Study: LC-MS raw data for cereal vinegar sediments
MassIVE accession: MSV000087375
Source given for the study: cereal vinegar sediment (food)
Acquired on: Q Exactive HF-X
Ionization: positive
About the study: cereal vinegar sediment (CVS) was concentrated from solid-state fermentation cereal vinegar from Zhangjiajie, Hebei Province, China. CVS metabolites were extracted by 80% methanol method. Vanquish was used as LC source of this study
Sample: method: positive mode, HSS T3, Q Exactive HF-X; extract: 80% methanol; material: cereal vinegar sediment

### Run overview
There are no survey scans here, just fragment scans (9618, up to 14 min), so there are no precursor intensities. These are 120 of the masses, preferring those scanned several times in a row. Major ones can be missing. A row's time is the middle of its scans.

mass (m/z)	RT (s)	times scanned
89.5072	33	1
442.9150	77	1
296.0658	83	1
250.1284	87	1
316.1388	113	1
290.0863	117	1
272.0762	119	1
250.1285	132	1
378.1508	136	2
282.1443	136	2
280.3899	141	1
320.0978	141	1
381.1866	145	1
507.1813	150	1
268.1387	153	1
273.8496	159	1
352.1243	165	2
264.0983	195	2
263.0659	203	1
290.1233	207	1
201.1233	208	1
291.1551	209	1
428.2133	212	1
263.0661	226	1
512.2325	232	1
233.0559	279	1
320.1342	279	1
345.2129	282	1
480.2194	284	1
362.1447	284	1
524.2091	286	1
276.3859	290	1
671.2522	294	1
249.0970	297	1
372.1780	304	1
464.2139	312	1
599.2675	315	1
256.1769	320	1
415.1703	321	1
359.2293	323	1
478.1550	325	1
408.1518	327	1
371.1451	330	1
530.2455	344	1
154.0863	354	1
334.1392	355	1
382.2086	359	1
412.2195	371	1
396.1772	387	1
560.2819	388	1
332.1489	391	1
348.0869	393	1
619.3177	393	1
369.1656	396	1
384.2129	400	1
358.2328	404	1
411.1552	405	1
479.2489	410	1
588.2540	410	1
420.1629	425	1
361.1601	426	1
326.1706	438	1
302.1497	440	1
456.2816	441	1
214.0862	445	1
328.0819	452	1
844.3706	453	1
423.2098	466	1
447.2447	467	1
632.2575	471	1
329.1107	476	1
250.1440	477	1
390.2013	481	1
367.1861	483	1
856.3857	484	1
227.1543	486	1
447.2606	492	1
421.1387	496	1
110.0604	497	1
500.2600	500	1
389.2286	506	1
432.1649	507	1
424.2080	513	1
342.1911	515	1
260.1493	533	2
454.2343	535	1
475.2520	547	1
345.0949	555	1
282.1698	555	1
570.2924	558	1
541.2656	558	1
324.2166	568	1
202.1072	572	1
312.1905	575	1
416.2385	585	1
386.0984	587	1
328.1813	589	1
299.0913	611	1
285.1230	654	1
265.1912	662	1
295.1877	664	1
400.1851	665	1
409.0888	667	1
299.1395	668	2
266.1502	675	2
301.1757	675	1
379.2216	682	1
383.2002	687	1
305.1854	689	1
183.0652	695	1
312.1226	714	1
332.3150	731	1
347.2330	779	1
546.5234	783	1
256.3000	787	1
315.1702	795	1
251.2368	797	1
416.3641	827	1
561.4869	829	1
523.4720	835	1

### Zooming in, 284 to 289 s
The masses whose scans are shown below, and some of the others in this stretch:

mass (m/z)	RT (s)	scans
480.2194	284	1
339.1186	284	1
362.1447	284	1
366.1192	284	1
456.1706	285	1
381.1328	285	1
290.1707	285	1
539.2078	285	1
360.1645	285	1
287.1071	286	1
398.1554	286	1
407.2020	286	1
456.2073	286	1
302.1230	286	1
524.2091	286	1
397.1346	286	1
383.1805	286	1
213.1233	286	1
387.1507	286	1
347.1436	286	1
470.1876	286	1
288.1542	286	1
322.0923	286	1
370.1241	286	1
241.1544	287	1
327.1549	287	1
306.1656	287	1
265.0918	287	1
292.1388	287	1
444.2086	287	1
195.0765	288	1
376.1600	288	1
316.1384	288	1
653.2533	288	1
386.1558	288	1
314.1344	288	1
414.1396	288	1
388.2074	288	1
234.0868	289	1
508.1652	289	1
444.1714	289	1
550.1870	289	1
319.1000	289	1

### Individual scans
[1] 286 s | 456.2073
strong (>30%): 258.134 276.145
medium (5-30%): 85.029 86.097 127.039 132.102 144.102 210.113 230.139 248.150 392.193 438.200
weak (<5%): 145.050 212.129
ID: Ion formula C18H34NO12+; adduct and structure open.
Peaks:
- 85.029: C4H5O2+
- 86.097: C5H12N+
- 127.039: C6H7O3+
- 132.102: C6H14NO2+
- 144.102: C7H14NO2+
- 145.050: C6H9O4+
- 210.113: C11H16NO3+
- 212.129: C11H18NO3+
- 230.139: C11H20NO4+
- 248.150: C11H22NO5+
- 258.134: C12H20NO5+ (C6H14O7 lost)
- 276.145: C12H22NO6+ (C6H12O6 lost)
- 392.193: C17H30NO9+ (CH2O2 + H2O lost)
- 438.200: C18H32NO11+ (H2O lost)

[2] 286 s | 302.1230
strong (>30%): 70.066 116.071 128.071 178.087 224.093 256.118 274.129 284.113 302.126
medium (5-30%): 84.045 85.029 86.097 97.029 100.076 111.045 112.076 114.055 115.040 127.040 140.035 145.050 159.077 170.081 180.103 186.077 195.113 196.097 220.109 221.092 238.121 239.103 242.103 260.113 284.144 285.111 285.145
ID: Ion formula C13H20NO7+; adduct and structure open. Class: Carboxylic acids and derivatives.
Peaks:
- 70.066: C4H8N+
- 84.045: C4H6NO+
- 85.029: C4H5O2+
- 86.097: C5H12N+
- 97.029: C5H5O2+
- 100.076: C5H10NO+
- 111.045: C6H7O2+ (C7H13NO5 lost)
- 112.076: C6H10NO+ (C7H10O6 lost)
- 114.055: C5H8NO2+ (C8H12O5 lost)
- 115.040: C5H7O3+ (C8H13NO4 lost)
- 116.071: C5H10NO2+ (C8H10O5 lost)
- 127.040: C6H7O3+ (C7H13NO4 lost)
- 128.071: C6H10NO2+ (C7H10O5 lost)
- 140.035: C6H6NO3+ (C7H14O4 lost)
- 145.050: C6H9O4+ (C7H11NO3 lost)
- 170.081: C8H12NO3+ (C5H8O4 lost)
- 178.087: C10H12NO2+ (C3H8O5 lost)
- 180.103: C10H14NO2+ (C3H6O5 lost)
- 186.077: C8H12NO4+ (C5H8O3 lost)
- 196.097: C10H14NO3+ (C3H6O4 lost)
- 224.093: C11H14NO4+ (C2H6O3 lost)
- 242.103: C11H16NO5+ (C2H4O2 lost)
- 260.113: C11H18NO6+ (C2H2O lost)
- 274.129: C12H20NO6+ (CO lost)
- 302.126: C13H20NO7+ (precursor)

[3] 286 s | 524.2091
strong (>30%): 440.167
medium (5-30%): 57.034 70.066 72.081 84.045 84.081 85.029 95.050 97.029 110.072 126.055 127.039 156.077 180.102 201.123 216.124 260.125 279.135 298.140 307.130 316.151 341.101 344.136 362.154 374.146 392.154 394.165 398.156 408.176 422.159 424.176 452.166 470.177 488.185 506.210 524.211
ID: Fragments with one fitting formula: 156.077 C6H10N3O2+, 127.039 C6H7O3+, 110.072 C5H8N3+, 97.029 C5H5O2+, 95.050 C6H7O+, 85.029 C4H5O2+, 84.081 C5H10N+, 84.045 C4H6NO+, 72.081 C4H10N+, 70.066 C4H8N+, 57.034 C3H5O+. No formula scored well. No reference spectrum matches.

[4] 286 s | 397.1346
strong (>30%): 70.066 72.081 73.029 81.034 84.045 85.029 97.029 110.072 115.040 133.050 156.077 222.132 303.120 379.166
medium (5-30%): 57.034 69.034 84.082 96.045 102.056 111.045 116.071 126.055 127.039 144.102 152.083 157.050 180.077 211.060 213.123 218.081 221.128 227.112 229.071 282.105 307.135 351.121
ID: Mass differences fit C12H20O10 to 73.029. Fragments with one fitting formula: 156.077 C6H10N3O2+, 152.083 C7H10N3O+, 127.039 C6H7O3+, 126.055 C6H8NO2+, 116.071 C5H10NO2+, 115.040 C5H7O3+, 111.045 C6H7O2+, 110.072 C5H8N3+, 102.056 C4H8NO2+, 97.029 C5H5O2+, 96.045 C5H6NO+, 85.029 C4H5O2+, 84.082 C5H10N+, 84.045 C4H6NO+, 81.034 C5H5O+, 73.029 C3H5O2+, 72.081 C4H10N+, 70.066 C4H8N+, 69.034 C4H5O+, 57.034 C3H5O+. Possible markers: 110.072 (histidine immonium), 84.082 (lysine or pipecolate immonium), 84.045 (glutamate or glutamine fragment). No formula scored well. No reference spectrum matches.

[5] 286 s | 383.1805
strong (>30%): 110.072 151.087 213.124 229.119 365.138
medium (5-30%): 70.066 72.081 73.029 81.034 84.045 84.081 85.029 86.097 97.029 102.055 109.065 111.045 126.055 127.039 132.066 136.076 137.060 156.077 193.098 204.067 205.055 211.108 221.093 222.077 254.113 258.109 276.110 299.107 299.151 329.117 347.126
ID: Tentative composition C18H27N2O7+.
Peaks:
- 70.066: C4H8N+
- 72.081: C4H10N+
- 73.029: C3H5O2+
- 81.034: C5H5O+
- 84.045: C4H6NO+
- 84.081: C5H10N+
- 85.029: C4H5O2+
- 86.097: C5H12N+
- 97.029: C5H5O2+
- 102.055: C4H8NO2+
- 109.065: C7H9O+
- 111.045: C6H7O2+
- 126.055: C6H8NO2+
- 127.039: C6H7O3+
- 132.066: C5H10NO3+
- 136.076: C8H10NO+
- 137.060: C8H9O2+
- 151.087: C8H11N2O+
- 193.098: C10H13N2O2+ (C8H14O5 lost)
- 204.067: C11H10NO3+ (C7H17NO4 lost)
- 211.108: C10H15N2O3+ (C8H12O4 lost)
- 213.124: C10H17N2O3+ (C8H10O4 lost)
- 221.093: C11H13N2O3+ (C7H14O4 lost)
- 222.077: C11H12NO4+ (C7H15NO3 lost)
- 229.119: C10H17N2O4+ (C8H10O3 lost)
- 276.110: C11H18NO7+ (C7H9N lost)
- 299.151: C15H23O6+ (C3H4N2O lost)

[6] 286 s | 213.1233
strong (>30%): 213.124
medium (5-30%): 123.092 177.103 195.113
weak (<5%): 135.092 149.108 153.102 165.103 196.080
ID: Ion formula C10H17N2O3+; adduct and structure open.
Peaks:
- 123.092: C7H11N2+ (C3H6O3 lost)
- 135.092: C8H11N2+ (C2H6O3 lost)
- 149.108: C9H13N2+ (CH2O2 + H2O lost)
- 153.102: C8H13N2O+ (C2H4O2 lost)
- 165.103: C9H13N2O+ (CH4O2 lost)
- 177.103: C10H13N2O+ (2 H2O lost)
- 195.113: C10H15N2O2+ (H2O lost)
- 213.124: C10H17N2O3+ (precursor)

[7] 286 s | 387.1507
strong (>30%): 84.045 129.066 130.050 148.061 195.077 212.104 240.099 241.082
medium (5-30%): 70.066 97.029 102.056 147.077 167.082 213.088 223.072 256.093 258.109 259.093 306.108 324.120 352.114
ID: Ion C15H23N4O8+, likely [M+H]+ of C15H22N4O8; structure open.
Peaks:
- 70.066: C4H8N+
- 84.045: C4H6NO+
- 97.029: C5H5O2+
- 102.056: C4H8NO2+
- 129.066: C5H9N2O2+
- 130.050: C5H8NO3+
- 147.077: C5H11N2O3+
- 148.061: C5H10NO4+
- 167.082: C8H11N2O2+
- 195.077: C9H11N2O3+ (C6H12N2O5 lost)
- 212.104: C9H14N3O3+ (C6H9NO5 lost)
- 213.088: C9H13N2O4+ (C6H10N2O4 lost)
- 223.072: C10H11N2O4+ (C5H12N2O4 lost)
- 240.099: C10H14N3O4+ (C5H9NO4 lost)
- 241.082: C10H13N2O5+ (C5H10N2O3 lost)
- 256.093: C10H14N3O5+ (C5H9NO3 lost)
- 258.109: C10H16N3O5+ (C5H7NO3 lost)
- 259.093: C10H15N2O6+ (C5H8N2O2 lost)
- 324.120: C14H18N3O6+ (CH5NO2 lost)

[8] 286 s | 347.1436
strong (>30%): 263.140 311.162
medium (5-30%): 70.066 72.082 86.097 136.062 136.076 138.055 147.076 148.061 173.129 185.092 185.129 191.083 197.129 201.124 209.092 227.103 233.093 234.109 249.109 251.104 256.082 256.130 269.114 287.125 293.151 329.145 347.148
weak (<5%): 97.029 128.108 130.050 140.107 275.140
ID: Mass differences fit C2H4O2 to 287.125. Fragments with one fitting formula: 173.129 C8H17N2O2+, 148.061 C5H10NO4+, 138.055 C7H8NO2+, 136.076 C8H10NO+, 86.097 C5H12N+, 72.082 C4H10N+, 70.066 C4H8N+. No formula scored well. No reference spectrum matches.

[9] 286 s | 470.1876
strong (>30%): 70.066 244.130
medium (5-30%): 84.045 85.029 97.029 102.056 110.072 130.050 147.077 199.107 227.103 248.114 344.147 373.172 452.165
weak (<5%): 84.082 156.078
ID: Fragments with one fitting formula: 147.077 C5H11N2O3+, 130.050 C5H8NO3+, 110.072 C5H8N3+, 102.056 C4H8NO2+, 97.029 C5H5O2+, 85.029 C4H5O2+, 84.045 C4H6NO+, 70.066 C4H8N+. Possible markers: 110.072 (histidine immonium), 70.066 (proline immonium). No formula scored well. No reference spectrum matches.

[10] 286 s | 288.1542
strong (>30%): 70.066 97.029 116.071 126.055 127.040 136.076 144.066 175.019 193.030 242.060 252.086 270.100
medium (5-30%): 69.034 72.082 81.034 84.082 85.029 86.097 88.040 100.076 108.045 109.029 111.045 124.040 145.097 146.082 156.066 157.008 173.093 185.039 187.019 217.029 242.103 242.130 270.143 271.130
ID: Mass differences fit NH3 to 271.130. Fragments with one fitting formula: 146.082 C6H12NO3+, 145.097 C6H13N2O2+, 136.076 C8H10NO+, 127.040 C6H7O3+, 126.055 C6H8NO2+, 124.040 C6H6NO2+, 116.071 C5H10NO2+, 111.045 C6H7O2+, 109.029 C6H5O2+, 108.045 C6H6NO+, 100.076 C5H10NO+, 88.040 C3H6NO2+, 86.097 C5H12N+, 85.029 C4H5O2+, 84.082 C5H10N+, 81.034 C5H5O+, 72.082 C4H10N+, 70.066 C4H8N+, 69.034 C4H5O+. Possible markers: 136.076 (tyrosine immonium), 86.097 (leucine or isoleucine immonium), 84.082 (lysine or pipecolate immonium). No formula scored well. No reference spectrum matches.

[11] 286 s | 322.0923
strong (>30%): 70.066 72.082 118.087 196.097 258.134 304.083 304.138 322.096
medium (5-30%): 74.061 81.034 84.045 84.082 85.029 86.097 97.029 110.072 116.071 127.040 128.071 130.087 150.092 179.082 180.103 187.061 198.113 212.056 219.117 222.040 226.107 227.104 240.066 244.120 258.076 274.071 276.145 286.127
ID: Tentative composition C15H16NO7+.

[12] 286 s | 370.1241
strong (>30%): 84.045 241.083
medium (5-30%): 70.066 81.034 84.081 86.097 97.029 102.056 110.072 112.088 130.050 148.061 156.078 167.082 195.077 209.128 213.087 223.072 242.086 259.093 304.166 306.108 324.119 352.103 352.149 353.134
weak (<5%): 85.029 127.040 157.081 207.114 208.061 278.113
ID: Ion formula C15H20N3O8+; adduct and structure open.
Peaks:
- 70.066: C4H8N+
- 81.034: C5H5O+
- 84.045: C4H6NO+
- 84.081: C5H10N+
- 85.029: C4H5O2+
- 86.097: C5H12N+
- 97.029: C5H5O2+
- 102.056: C4H8NO2+
- 110.072: C5H8N3+
- 112.088: C5H10N3+
- 127.040: C6H7O3+
- 130.050: C5H8NO3+
- 148.061: C5H10NO4+
- 156.078: C6H10N3O2+
- 167.082: C8H11N2O2+
- 195.077: C9H11N2O3+ (C6H9NO5 lost)
- 207.114: C11H15N2O2+ (C4H5NO6 lost)
- 208.061: C10H10NO4+ (C5H10N2O4 lost)
- 213.087: C9H13N2O4+ (C6H7NO4 lost)
- 223.072: C10H11N2O4+ (C5H9NO4 lost)
- 241.083: C10H13N2O5+ (C5H7NO3 lost)
- 306.108: C11H18N2O8+•

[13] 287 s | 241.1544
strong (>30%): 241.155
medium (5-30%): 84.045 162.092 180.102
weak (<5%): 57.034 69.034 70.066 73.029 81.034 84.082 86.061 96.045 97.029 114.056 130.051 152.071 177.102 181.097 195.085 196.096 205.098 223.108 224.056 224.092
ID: Ion formula C12H21N2O3+; adduct and structure open.
Peaks:
- 57.034: C3H5O+ (C9H16N2O2 lost)
- 69.034: C4H5O+ (C8H16N2O2 lost)
- 70.066: C4H8N+ (C8H13NO3 lost)
- 73.029: C3H5O2+ (C9H16N2O lost)
- 81.034: C5H5O+ (C7H16N2O2 lost)
- 84.045: C4H6NO+ (C8H15NO2 lost)
- 84.082: C5H10N+ (C7H11NO3 lost)
- 86.061: C4H8NO+ (C8H13NO2 lost)
- 96.045: C5H6NO+ (C7H15NO2 lost)
- 97.029: C5H5O2+ (C7H16N2O lost)
- 114.056: C5H8NO2+ (C7H13NO lost)
- 130.051: C5H8NO3+ (C7H13N lost)
- 152.071: C8H10NO2+ (C4H11NO lost)
- 162.092: C10H12NO+
- 177.102: C10H13N2O+
- 180.102: C10H14NO2+ (C2H7NO lost)
- 181.097: C9H13N2O2+ (C3H8O lost)
- 241.155: C12H21N2O3+ (precursor)

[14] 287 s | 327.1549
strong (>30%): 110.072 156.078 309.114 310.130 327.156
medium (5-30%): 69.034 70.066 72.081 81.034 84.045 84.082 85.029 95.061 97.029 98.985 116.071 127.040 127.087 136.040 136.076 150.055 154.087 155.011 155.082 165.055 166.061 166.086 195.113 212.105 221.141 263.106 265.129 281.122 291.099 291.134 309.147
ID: Mass differences fit NH3 to 310.130, 2 H2O to 291.134, C5H8O4 to 195.113. Fragments with one fitting formula: 156.078 C6H10N3O2+, 155.082 C7H11N2O2+, 154.087 C8H12NO2+, 127.087 C6H11N2O+, 127.040 C6H7O3+, 116.071 C5H10NO2+, 110.072 C5H8N3+, 97.029 C5H5O2+, 95.061 C5H7N2+, 85.029 C4H5O2+, 84.082 C5H10N+, 84.045 C4H6NO+, 81.034 C5H5O+, 72.081 C4H10N+, 70.066 C4H8N+, 69.034 C4H5O+. Possible markers: 110.072 (histidine immonium), 84.082 (lysine or pipecolate immonium), 84.045 (glutamate or glutamine fragment). No formula scored well. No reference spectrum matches.

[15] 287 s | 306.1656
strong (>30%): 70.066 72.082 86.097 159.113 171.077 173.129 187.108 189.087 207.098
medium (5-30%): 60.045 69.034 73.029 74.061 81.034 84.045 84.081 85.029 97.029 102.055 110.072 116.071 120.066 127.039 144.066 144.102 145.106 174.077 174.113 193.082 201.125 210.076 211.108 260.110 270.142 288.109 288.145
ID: Tentatively Val-Ser-Thr, CC(C)C(N)C(=O)NC(CO)C(=O)NC(C(=O)O)C(C)O or a related isomer (C12H23N3O6, [M+H]+). Class: Polypeptides.
Peaks:
- 60.045: C2H6NO+
- 69.034: C4H5O+
- 70.066: C4H8N+
- 72.082: C4H10N+
- 73.029: C3H5O2+
- 74.061: C3H8NO+
- 81.034: C5H5O+
- 84.045: C4H6NO+
- 84.081: C5H10N+
- 85.029: C4H5O2+
- 86.097: C5H12N+
- 97.029: C5H5O2+
- 102.055: C4H8NO2+
- 110.072: C5H8N3+ (C7H16O6 lost)
- 116.071: C5H10NO2+ (C7H14N2O4 lost)
- 120.066: C4H10NO3+ (C8H14N2O3 lost)
- 127.039: C6H7O3+ (C6H17N3O3 lost)
- 144.066: C6H10NO3+ (C6H14N2O3 lost)
- 144.102: C7H14NO2+ (C5H10N2O4 lost)
- 159.113: C7H15N2O2+ (C5H9NO4 lost)
- 171.077: C7H11N2O3+ (C5H13NO3 lost)
- 173.129: C8H17N2O2+ (C4H7NO4 lost)
- 174.077: C7H12NO4+ (C5H12N2O2 lost)
- 174.113: C8H16NO3+ (C4H8N2O3 lost)
- 187.108: C8H15N2O3+ (C4H9NO3 lost)
- 189.087: C7H13N2O4+ (C5H11NO2 lost)
- 193.082: C6H13N2O5+ (C6H11NO lost)
- 201.125: C9H17N2O3+ (C3H7NO3 lost)
- 207.098: C7H15N2O5+ (C5H9NO lost)
- 211.108: C10H15N2O3+
Chance of each structure for C12H23N3O6 [M+H]+:
- Val-Ser-Thr, CC(C)C(N)C(=O)NC(CO)C(=O)NC(C(=O)O)C(C)O, p=0.39
- other, p=0.61

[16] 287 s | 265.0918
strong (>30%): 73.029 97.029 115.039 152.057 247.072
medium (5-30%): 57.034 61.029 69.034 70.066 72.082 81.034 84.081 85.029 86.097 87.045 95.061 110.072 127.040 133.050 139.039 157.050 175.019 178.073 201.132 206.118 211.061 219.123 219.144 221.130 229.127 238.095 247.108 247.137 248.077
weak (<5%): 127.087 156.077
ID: Mass differences fit C5H8O4 to 133.050, C6H12O6 to 85.029. Fragments with one fitting formula: 127.040 C6H7O3+, 115.039 C5H7O3+, 110.072 C5H8N3+, 97.029 C5H5O2+, 95.061 C5H7N2+, 87.045 C4H7O2+, 86.097 C5H12N+, 85.029 C4H5O2+, 84.081 C5H10N+, 81.034 C5H5O+, 73.029 C3H5O2+, 72.082 C4H10N+, 70.066 C4H8N+, 69.034 C4H5O+, 61.029 C2H5O2+, 57.034 C3H5O+. Possible markers: 70.066 (proline immonium). No formula scored well. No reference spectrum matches.

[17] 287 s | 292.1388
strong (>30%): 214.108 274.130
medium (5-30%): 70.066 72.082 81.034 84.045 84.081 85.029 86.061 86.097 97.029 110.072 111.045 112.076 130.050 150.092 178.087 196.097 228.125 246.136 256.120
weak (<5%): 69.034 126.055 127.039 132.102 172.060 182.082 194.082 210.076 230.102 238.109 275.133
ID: Ion C12H22NO7+, likely [M+H]+ of C12H21NO7; structure open.
Peaks:
- 69.034: C4H5O+
- 70.066: C4H8N+
- 72.082: C4H10N+
- 81.034: C5H5O+
- 84.045: C4H6NO+
- 84.081: C5H10N+
- 85.029: C4H5O2+
- 86.061: C4H8NO+
- 86.097: C5H12N+
- 97.029: C5H5O2+ (C7H17NO5 lost)
- 111.045: C6H7O2+ (C6H15NO5 lost)
- 112.076: C6H10NO+ (C6H12O6 lost)
- 126.055: C6H8NO2+ (C6H14O5 lost)
- 127.039: C6H7O3+ (C6H15NO4 lost)
- 130.050: C5H8NO3+ (C7H14O4 lost)
- 132.102: C6H14NO2+ (C6H8O5 lost)
- 150.092: C9H12NO+
- 172.060: C7H10NO4+ (C5H12O3 lost)
- 178.087: C10H12NO2+
- 182.082: C9H12NO3+
- 194.082: C10H12NO3+
- 196.097: C10H14NO3+
- 210.076: C10H12NO4+
- 214.108: C10H16NO4+ (C2H6O3 lost)
- 228.125: C11H18NO4+ (CH2O2 + H2O lost)
- 238.109: C12H16NO4+ (3 H2O lost)
- 246.136: C11H20NO5+ (CH2O2 lost)
- 274.130: C12H20NO6+ (H2O lost)

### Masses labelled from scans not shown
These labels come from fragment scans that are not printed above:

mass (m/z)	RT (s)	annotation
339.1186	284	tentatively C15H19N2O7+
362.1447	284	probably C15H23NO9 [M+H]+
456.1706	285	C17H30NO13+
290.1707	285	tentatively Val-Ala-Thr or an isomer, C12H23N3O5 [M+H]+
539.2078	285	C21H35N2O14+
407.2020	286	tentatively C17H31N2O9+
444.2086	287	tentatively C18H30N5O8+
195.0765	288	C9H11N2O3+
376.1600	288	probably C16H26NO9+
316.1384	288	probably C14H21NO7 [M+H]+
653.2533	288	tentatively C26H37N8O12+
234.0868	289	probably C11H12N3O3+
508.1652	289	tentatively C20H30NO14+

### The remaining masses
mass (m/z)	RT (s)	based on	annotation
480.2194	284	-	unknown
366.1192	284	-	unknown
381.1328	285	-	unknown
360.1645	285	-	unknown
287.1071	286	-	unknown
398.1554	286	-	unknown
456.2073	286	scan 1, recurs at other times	C18H34NO12+ (perhaps background, or a peak's tail)
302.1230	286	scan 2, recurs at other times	C13H20NO7+ (perhaps background, or a peak's tail)
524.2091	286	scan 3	unknown
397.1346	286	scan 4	unknown
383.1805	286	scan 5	tentatively C18H27N2O7+
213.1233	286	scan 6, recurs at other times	C10H17N2O3+ (perhaps background, or a peak's tail)
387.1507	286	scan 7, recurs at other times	probably C15H22N4O8 [M+H]+ (perhaps background, or a peak's tail)
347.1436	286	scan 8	unknown
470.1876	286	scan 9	unknown
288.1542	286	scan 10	unknown
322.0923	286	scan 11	tentatively C15H16NO7+
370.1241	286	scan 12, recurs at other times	C15H20N3O8+ (perhaps background, or a peak's tail)
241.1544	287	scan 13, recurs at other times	C12H21N2O3+ (perhaps background, or a peak's tail)
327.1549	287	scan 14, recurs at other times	unknown (perhaps background, or a peak's tail)
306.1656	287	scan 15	tentatively Val-Ser-Thr or an isomer, C12H23N3O6 [M+H]+
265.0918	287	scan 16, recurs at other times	unknown (perhaps background, or a peak's tail)
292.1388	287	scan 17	probably C12H21NO7 [M+H]+
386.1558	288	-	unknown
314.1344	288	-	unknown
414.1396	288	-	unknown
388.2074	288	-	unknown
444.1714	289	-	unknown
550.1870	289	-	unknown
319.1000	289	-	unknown